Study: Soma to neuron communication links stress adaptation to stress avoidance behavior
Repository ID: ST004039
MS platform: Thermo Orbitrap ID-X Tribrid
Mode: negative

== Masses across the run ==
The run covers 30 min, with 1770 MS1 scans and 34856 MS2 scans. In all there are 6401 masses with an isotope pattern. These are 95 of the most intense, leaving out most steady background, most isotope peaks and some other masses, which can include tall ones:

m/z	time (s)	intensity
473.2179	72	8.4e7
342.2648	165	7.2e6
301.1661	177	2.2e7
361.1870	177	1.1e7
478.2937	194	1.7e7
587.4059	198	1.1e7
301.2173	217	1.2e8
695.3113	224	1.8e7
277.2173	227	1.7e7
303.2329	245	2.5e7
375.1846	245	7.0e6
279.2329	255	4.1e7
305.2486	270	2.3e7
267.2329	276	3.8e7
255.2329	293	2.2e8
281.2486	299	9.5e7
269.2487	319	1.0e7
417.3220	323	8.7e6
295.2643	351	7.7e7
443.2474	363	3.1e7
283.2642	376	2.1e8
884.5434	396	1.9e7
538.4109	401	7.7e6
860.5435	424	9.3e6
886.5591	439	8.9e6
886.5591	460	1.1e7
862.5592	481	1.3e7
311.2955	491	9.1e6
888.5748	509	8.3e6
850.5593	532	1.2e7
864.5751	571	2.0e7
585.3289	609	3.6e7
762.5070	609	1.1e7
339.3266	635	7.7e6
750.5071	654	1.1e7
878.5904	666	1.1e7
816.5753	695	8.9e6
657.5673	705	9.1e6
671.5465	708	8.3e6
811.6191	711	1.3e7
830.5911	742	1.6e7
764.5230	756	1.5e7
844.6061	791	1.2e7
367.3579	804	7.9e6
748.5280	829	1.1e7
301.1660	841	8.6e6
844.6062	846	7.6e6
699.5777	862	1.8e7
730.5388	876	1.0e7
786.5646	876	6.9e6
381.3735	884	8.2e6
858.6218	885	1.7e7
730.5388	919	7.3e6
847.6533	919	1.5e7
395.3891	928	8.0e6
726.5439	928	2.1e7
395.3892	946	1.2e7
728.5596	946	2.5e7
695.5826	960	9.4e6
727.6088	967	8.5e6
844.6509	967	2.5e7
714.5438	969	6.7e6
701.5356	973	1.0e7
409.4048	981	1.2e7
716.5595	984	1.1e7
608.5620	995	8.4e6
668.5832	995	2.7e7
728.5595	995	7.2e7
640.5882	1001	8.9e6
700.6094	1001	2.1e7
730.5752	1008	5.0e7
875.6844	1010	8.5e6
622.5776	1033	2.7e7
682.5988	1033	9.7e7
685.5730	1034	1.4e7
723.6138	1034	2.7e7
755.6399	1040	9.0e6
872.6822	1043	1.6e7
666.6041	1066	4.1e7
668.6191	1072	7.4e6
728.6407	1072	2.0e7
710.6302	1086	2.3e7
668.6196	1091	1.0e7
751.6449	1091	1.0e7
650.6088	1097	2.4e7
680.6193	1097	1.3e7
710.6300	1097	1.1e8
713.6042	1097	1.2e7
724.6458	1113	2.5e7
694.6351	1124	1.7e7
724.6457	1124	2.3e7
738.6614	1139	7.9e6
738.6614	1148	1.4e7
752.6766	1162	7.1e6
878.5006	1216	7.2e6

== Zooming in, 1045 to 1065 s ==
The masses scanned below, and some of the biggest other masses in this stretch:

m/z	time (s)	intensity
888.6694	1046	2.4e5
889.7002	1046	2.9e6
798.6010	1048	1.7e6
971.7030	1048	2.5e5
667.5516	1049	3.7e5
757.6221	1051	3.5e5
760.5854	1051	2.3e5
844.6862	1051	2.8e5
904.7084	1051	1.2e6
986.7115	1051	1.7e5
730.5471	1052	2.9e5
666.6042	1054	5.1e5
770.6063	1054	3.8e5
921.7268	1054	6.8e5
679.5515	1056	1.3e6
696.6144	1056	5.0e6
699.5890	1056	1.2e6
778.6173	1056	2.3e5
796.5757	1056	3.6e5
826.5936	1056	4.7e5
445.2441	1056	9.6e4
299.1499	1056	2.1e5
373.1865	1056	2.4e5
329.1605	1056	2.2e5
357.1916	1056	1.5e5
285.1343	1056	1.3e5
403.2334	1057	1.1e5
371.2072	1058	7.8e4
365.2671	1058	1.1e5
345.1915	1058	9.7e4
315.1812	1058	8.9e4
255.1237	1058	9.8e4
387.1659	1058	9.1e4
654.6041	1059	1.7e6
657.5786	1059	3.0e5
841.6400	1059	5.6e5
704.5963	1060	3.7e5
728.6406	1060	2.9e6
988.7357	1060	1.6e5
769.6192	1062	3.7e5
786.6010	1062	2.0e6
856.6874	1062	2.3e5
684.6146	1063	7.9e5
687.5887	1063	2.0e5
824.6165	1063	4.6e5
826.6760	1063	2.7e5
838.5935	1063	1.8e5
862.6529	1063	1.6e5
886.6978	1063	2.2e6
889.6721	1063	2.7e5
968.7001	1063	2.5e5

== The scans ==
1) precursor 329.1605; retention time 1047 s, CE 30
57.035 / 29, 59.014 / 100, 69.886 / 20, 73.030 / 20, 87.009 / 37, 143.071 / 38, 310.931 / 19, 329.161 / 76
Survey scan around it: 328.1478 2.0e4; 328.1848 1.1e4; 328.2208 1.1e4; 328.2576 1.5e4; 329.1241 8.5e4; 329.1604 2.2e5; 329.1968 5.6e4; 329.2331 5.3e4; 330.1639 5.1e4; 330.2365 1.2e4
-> Composition C16H25O7-; not identified further. A better scan would help confirm this. Confidence 0.93.
Assigned peaks: 329.161 C16H25O7- (precursor); 143.071 C7H11O3-; 87.009 C3H3O3-; 73.030 C3H5O2-; 59.014 C2H3O2-; 57.035 C3H5O-

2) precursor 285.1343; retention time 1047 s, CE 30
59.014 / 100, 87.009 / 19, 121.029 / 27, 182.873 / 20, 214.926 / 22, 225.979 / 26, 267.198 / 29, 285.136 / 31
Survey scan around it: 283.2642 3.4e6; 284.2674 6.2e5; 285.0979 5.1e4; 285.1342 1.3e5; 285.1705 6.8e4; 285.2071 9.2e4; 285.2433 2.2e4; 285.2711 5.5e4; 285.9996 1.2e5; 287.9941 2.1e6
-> Composition C14H21O6-; not identified further. A better scan would help confirm this. Confidence 0.97. The spectrum may be mixed.
Assigned peaks: 285.136 C14H21O6- (precursor); 121.029 C7H5O2-; 87.009 C3H3O3-; 59.014 C2H3O2-

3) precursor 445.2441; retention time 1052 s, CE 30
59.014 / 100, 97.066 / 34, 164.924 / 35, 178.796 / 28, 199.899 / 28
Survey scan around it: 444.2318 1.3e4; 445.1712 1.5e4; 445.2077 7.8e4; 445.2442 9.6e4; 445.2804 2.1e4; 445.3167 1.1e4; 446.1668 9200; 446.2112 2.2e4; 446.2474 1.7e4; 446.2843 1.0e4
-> Best ion formula, uncertain: C22H37O9-. A better scan would help confirm this. Confidence 0.74. The spectrum may be mixed.
Assigned peaks: 97.066 C6H9O-; 59.014 C2H3O2-

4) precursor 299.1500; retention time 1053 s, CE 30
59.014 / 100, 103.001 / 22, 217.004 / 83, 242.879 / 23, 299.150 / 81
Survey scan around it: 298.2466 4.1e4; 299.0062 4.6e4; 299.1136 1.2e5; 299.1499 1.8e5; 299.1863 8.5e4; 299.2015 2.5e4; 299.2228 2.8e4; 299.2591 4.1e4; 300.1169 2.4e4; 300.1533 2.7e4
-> Composition C15H23O6-; not identified further. This ion alone may not settle the call. The spectrum may be mixed.

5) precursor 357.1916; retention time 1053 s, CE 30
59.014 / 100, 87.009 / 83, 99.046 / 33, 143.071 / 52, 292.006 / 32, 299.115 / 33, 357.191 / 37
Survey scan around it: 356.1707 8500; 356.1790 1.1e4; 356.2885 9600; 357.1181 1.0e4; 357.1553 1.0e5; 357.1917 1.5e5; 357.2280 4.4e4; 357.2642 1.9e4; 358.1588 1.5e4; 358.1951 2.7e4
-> Composition C18H29O7-; not identified further. Confidence 0.99.
Assigned peaks: 357.191 C18H29O7- (precursor); 143.071 C7H11O3-; 99.046 C5H7O2-; 87.009 C3H3O3-; 59.014 C2H3O2-

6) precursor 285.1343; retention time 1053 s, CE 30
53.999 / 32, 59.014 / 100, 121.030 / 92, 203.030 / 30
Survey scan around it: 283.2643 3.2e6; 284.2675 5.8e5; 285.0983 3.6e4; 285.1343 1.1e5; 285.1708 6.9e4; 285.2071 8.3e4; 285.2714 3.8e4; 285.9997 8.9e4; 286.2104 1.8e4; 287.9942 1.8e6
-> Best ion formula, uncertain: C14H21O6-. Confidence 0.55. The spectrum may be mixed.
Assigned peaks: 121.030 C7H5O2-; 59.014 C2H3O2-

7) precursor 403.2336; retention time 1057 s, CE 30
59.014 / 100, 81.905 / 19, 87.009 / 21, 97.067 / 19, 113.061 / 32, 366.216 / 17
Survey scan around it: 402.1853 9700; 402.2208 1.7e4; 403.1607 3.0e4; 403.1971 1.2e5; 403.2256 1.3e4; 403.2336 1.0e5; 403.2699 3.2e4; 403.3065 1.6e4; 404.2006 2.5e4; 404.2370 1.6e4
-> Composition C20H35O8-; not identified further. Confidence 0.98.
Assigned peaks: 113.061 C6H9O2-; 97.067 C6H9O-; 87.009 C3H3O3-; 59.014 C2H3O2-

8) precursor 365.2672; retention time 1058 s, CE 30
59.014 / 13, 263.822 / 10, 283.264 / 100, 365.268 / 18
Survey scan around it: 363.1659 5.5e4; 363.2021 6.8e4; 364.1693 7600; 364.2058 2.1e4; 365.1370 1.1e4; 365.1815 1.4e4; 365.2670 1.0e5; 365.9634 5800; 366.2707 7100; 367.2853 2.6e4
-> Best ion formula, uncertain: C20H38NaO4-. This ion alone may not settle the call. Confidence 0.74.
Assigned peaks: 365.268 C20H38NaO4- (precursor); 283.264 C18H35O2- (C2H3NaO2 lost); 59.014 C2H3O2-

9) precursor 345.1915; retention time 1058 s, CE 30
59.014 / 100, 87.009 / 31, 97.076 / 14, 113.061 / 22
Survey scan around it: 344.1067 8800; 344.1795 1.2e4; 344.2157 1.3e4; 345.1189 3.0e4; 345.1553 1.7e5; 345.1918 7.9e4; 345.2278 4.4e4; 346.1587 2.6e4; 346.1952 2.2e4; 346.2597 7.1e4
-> Composition C17H29O7-; not identified further. Confidence 0.97.
Assigned peaks: 113.061 C6H9O2-; 87.009 C3H3O3-; 59.014 C2H3O2-

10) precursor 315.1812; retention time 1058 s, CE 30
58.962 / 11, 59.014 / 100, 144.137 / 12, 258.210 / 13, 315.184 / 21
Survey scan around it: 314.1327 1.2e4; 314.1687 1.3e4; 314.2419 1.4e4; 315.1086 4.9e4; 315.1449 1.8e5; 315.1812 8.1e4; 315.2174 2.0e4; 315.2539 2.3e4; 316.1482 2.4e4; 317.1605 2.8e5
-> Best ion formula, uncertain: C16H27O6-. Confidence 0.77. The spectrum may be mixed.
Assigned peaks: 315.184 C16H27O6- (precursor); 59.014 C2H3O2-

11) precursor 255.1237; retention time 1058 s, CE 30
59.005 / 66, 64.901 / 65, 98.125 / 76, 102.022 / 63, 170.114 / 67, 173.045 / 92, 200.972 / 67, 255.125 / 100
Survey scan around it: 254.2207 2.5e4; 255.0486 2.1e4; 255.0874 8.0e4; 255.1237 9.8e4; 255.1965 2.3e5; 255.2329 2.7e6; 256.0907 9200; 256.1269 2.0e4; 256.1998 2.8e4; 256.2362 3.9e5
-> Best ion formula, uncertain: C13H19O5-. A better scan would help confirm this. The spectrum may be mixed.

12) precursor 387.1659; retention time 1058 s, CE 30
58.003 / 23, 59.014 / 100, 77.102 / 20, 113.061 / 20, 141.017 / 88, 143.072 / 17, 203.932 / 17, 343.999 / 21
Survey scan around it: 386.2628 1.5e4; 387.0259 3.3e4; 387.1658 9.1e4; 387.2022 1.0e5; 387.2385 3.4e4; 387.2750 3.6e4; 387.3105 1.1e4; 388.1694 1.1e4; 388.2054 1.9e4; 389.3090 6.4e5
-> Best ion formula, uncertain: C18H27O9-. A better scan would help confirm this. Much of the strong signal is not assigned to this ion. The spectrum may be mixed.

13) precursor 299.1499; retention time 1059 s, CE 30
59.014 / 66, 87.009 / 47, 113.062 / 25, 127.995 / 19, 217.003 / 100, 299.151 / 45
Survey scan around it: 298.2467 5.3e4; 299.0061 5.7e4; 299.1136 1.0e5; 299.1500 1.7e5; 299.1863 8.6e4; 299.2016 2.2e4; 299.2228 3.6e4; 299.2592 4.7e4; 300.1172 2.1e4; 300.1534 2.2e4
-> Best ion formula, uncertain: C15H23O6-. This ion alone may not settle the call. The spectrum may be mixed.

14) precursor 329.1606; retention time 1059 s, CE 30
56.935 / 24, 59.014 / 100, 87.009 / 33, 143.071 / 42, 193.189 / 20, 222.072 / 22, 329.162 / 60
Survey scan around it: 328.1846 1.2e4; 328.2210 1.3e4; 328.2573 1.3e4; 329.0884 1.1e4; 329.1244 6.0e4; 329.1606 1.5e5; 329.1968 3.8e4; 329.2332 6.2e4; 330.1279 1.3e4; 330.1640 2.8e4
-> Composition C16H25O7-; not identified further. A better scan would help confirm this. Confidence 0.93. The spectrum may be mixed.
Assigned peaks: 329.162 C16H25O7- (precursor); 143.071 C7H11O3-; 87.009 C3H3O3-; 59.014 C2H3O2-

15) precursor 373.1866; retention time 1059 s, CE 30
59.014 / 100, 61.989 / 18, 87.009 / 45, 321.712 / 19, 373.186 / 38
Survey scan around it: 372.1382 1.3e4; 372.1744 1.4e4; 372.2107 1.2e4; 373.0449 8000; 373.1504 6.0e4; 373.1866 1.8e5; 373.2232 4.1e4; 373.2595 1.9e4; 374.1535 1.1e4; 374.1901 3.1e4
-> Best ion formula, uncertain: C18H29O8-. Confidence 0.86.
Assigned peaks: 373.186 C18H29O8- (precursor); 87.009 C3H3O3-; 59.014 C2H3O2-

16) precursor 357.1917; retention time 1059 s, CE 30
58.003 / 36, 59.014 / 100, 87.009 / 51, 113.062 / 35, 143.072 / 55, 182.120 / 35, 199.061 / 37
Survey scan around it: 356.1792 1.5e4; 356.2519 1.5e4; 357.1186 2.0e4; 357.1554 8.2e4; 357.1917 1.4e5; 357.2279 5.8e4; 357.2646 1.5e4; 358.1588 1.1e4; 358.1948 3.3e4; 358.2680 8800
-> Composition C18H29O7-; not identified further. Confidence 0.99.
Assigned peaks: 199.061 C9H11O5-; 143.072 C7H11O3-; 87.009 C3H3O3-; 59.014 C2H3O2-

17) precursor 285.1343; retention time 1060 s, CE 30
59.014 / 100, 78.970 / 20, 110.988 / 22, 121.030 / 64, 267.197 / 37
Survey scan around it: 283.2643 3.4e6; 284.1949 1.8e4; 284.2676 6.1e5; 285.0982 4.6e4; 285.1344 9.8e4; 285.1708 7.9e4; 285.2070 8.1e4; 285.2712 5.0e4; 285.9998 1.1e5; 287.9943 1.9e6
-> Composition C14H21O6-; not identified further. Confidence 0.93.
Assigned peaks: 121.030 C7H5O2-; 59.014 C2H3O2-

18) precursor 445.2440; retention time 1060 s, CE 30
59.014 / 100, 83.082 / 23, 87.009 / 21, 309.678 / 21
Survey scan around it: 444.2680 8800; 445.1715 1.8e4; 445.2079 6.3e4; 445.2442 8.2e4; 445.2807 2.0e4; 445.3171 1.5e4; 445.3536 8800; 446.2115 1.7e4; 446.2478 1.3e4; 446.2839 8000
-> Best ion formula, uncertain: C22H37O9-. A better scan would help confirm this. Confidence 0.74. The spectrum may be mixed.
Assigned peaks: 87.009 C3H3O3-; 59.014 C2H3O2-

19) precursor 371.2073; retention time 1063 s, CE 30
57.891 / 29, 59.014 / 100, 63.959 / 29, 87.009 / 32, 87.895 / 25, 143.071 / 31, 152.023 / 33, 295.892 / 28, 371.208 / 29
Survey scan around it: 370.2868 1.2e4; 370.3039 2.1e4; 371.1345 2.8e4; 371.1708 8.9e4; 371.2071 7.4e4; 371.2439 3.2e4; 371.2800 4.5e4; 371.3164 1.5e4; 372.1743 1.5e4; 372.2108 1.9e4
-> Best ion formula, uncertain: C19H31O7-. Confidence 0.61. The spectrum may be mixed.
Assigned peaks: 371.208 C19H31O7- (precursor); 143.071 C7H11O3-; 87.009 C3H3O3-; 59.014 C2H3O2-

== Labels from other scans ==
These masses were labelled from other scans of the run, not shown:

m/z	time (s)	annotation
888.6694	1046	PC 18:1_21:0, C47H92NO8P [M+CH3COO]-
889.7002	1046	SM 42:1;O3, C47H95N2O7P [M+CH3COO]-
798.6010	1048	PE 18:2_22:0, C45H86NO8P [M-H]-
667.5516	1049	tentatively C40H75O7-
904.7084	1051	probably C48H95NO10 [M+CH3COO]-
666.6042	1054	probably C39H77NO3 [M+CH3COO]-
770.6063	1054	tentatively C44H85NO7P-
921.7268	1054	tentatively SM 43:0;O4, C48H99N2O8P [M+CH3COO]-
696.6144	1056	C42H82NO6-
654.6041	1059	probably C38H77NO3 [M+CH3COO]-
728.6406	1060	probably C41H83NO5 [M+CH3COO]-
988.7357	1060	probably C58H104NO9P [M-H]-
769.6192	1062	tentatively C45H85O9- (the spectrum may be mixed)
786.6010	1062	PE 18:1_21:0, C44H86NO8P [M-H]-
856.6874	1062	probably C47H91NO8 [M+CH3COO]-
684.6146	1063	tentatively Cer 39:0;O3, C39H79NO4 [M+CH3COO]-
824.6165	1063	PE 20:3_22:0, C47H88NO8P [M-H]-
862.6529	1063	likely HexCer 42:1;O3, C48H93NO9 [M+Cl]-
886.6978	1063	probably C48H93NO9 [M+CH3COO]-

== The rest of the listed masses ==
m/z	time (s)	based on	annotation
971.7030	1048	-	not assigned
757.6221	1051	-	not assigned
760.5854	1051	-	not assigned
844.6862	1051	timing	probably [M-H]- of the molecule that gives 904.7084 (C48H95NO10)
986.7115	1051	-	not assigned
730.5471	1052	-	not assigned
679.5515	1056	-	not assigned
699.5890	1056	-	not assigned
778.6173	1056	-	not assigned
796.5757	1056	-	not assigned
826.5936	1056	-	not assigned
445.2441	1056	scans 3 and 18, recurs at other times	tentatively C22H37O9- (the spectrum may be mixed) (perhaps background, or a peak's tail)
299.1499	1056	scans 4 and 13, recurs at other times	probably C15H23O6- (the spectrum may be mixed) (perhaps background, or a peak's tail)
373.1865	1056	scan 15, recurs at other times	tentatively C18H29O8- (perhaps background, or a peak's tail)
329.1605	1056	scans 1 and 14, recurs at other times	probably C16H25O7- (perhaps background, or a peak's tail)
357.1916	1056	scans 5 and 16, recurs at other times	C18H29O7- (perhaps background, or a peak's tail)
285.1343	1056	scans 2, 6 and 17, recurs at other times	probably C14H21O6- (the spectrum may be mixed) (perhaps background, or a peak's tail)
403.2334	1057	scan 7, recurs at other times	C20H35O8- (perhaps background, or a peak's tail)
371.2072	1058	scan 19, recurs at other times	tentatively C19H31O7- (the spectrum may be mixed) (perhaps background, or a peak's tail)
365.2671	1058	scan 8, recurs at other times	tentatively C20H38NaO4- (perhaps background, or a peak's tail)
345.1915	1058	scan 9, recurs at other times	C17H29O7- (perhaps background, or a peak's tail)
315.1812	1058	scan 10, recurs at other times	tentatively C16H27O6- (the spectrum may be mixed) (perhaps background, or a peak's tail)
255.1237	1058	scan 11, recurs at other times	tentatively C13H19O5- (the spectrum may be mixed) (perhaps background, or a peak's tail)
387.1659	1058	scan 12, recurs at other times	tentatively C18H27O9- (the spectrum may be mixed) (perhaps background, or a peak's tail)
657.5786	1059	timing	probably [M+NO3]- of the molecule that gives 654.6041 (C38H77NO3)
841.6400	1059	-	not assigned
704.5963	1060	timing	probably [M+Cl]- of the molecule that gives 728.6406 (C41H83NO5)
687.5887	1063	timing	probably [M+NO3]- of the molecule that gives 684.6146 (tentatively Cer 39:0;O3)
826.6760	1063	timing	probably [M-H]- of the molecule that gives 862.6529 (likely HexCer 42:1;O3)
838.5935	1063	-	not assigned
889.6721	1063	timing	probably [M+NO3]- of the molecule that gives 862.6529 (likely HexCer 42:1;O3)
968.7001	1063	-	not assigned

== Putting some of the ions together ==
- At 1051 s, 2 masses probably come from one molecule, C48H95NO10: 904.7084 [M+CH3COO]- and 844.6862 [M-H]-.
- At 1059 s, 2 masses probably come from one molecule, C38H77NO3: 654.6041 [M+CH3COO]- and 657.5786 [M+NO3]-.
- At 1060 s, 2 masses probably come from one molecule, C41H83NO5: 728.6406 [M+CH3COO]- and 704.5963 [M+Cl]-.
- At 1063 s, 3 masses probably come from one molecule, likely HexCer 42:1;O3 (C48H93NO9): 862.6529 [M+Cl]-, 826.6760 [M-H]- and 889.6721 [M+NO3]-.
- At 1063 s, 2 masses probably come from one molecule, tentatively Cer 39:0;O3 (C39H79NO4): 684.6146 [M+CH3COO]- and 687.5887 [M+NO3]-.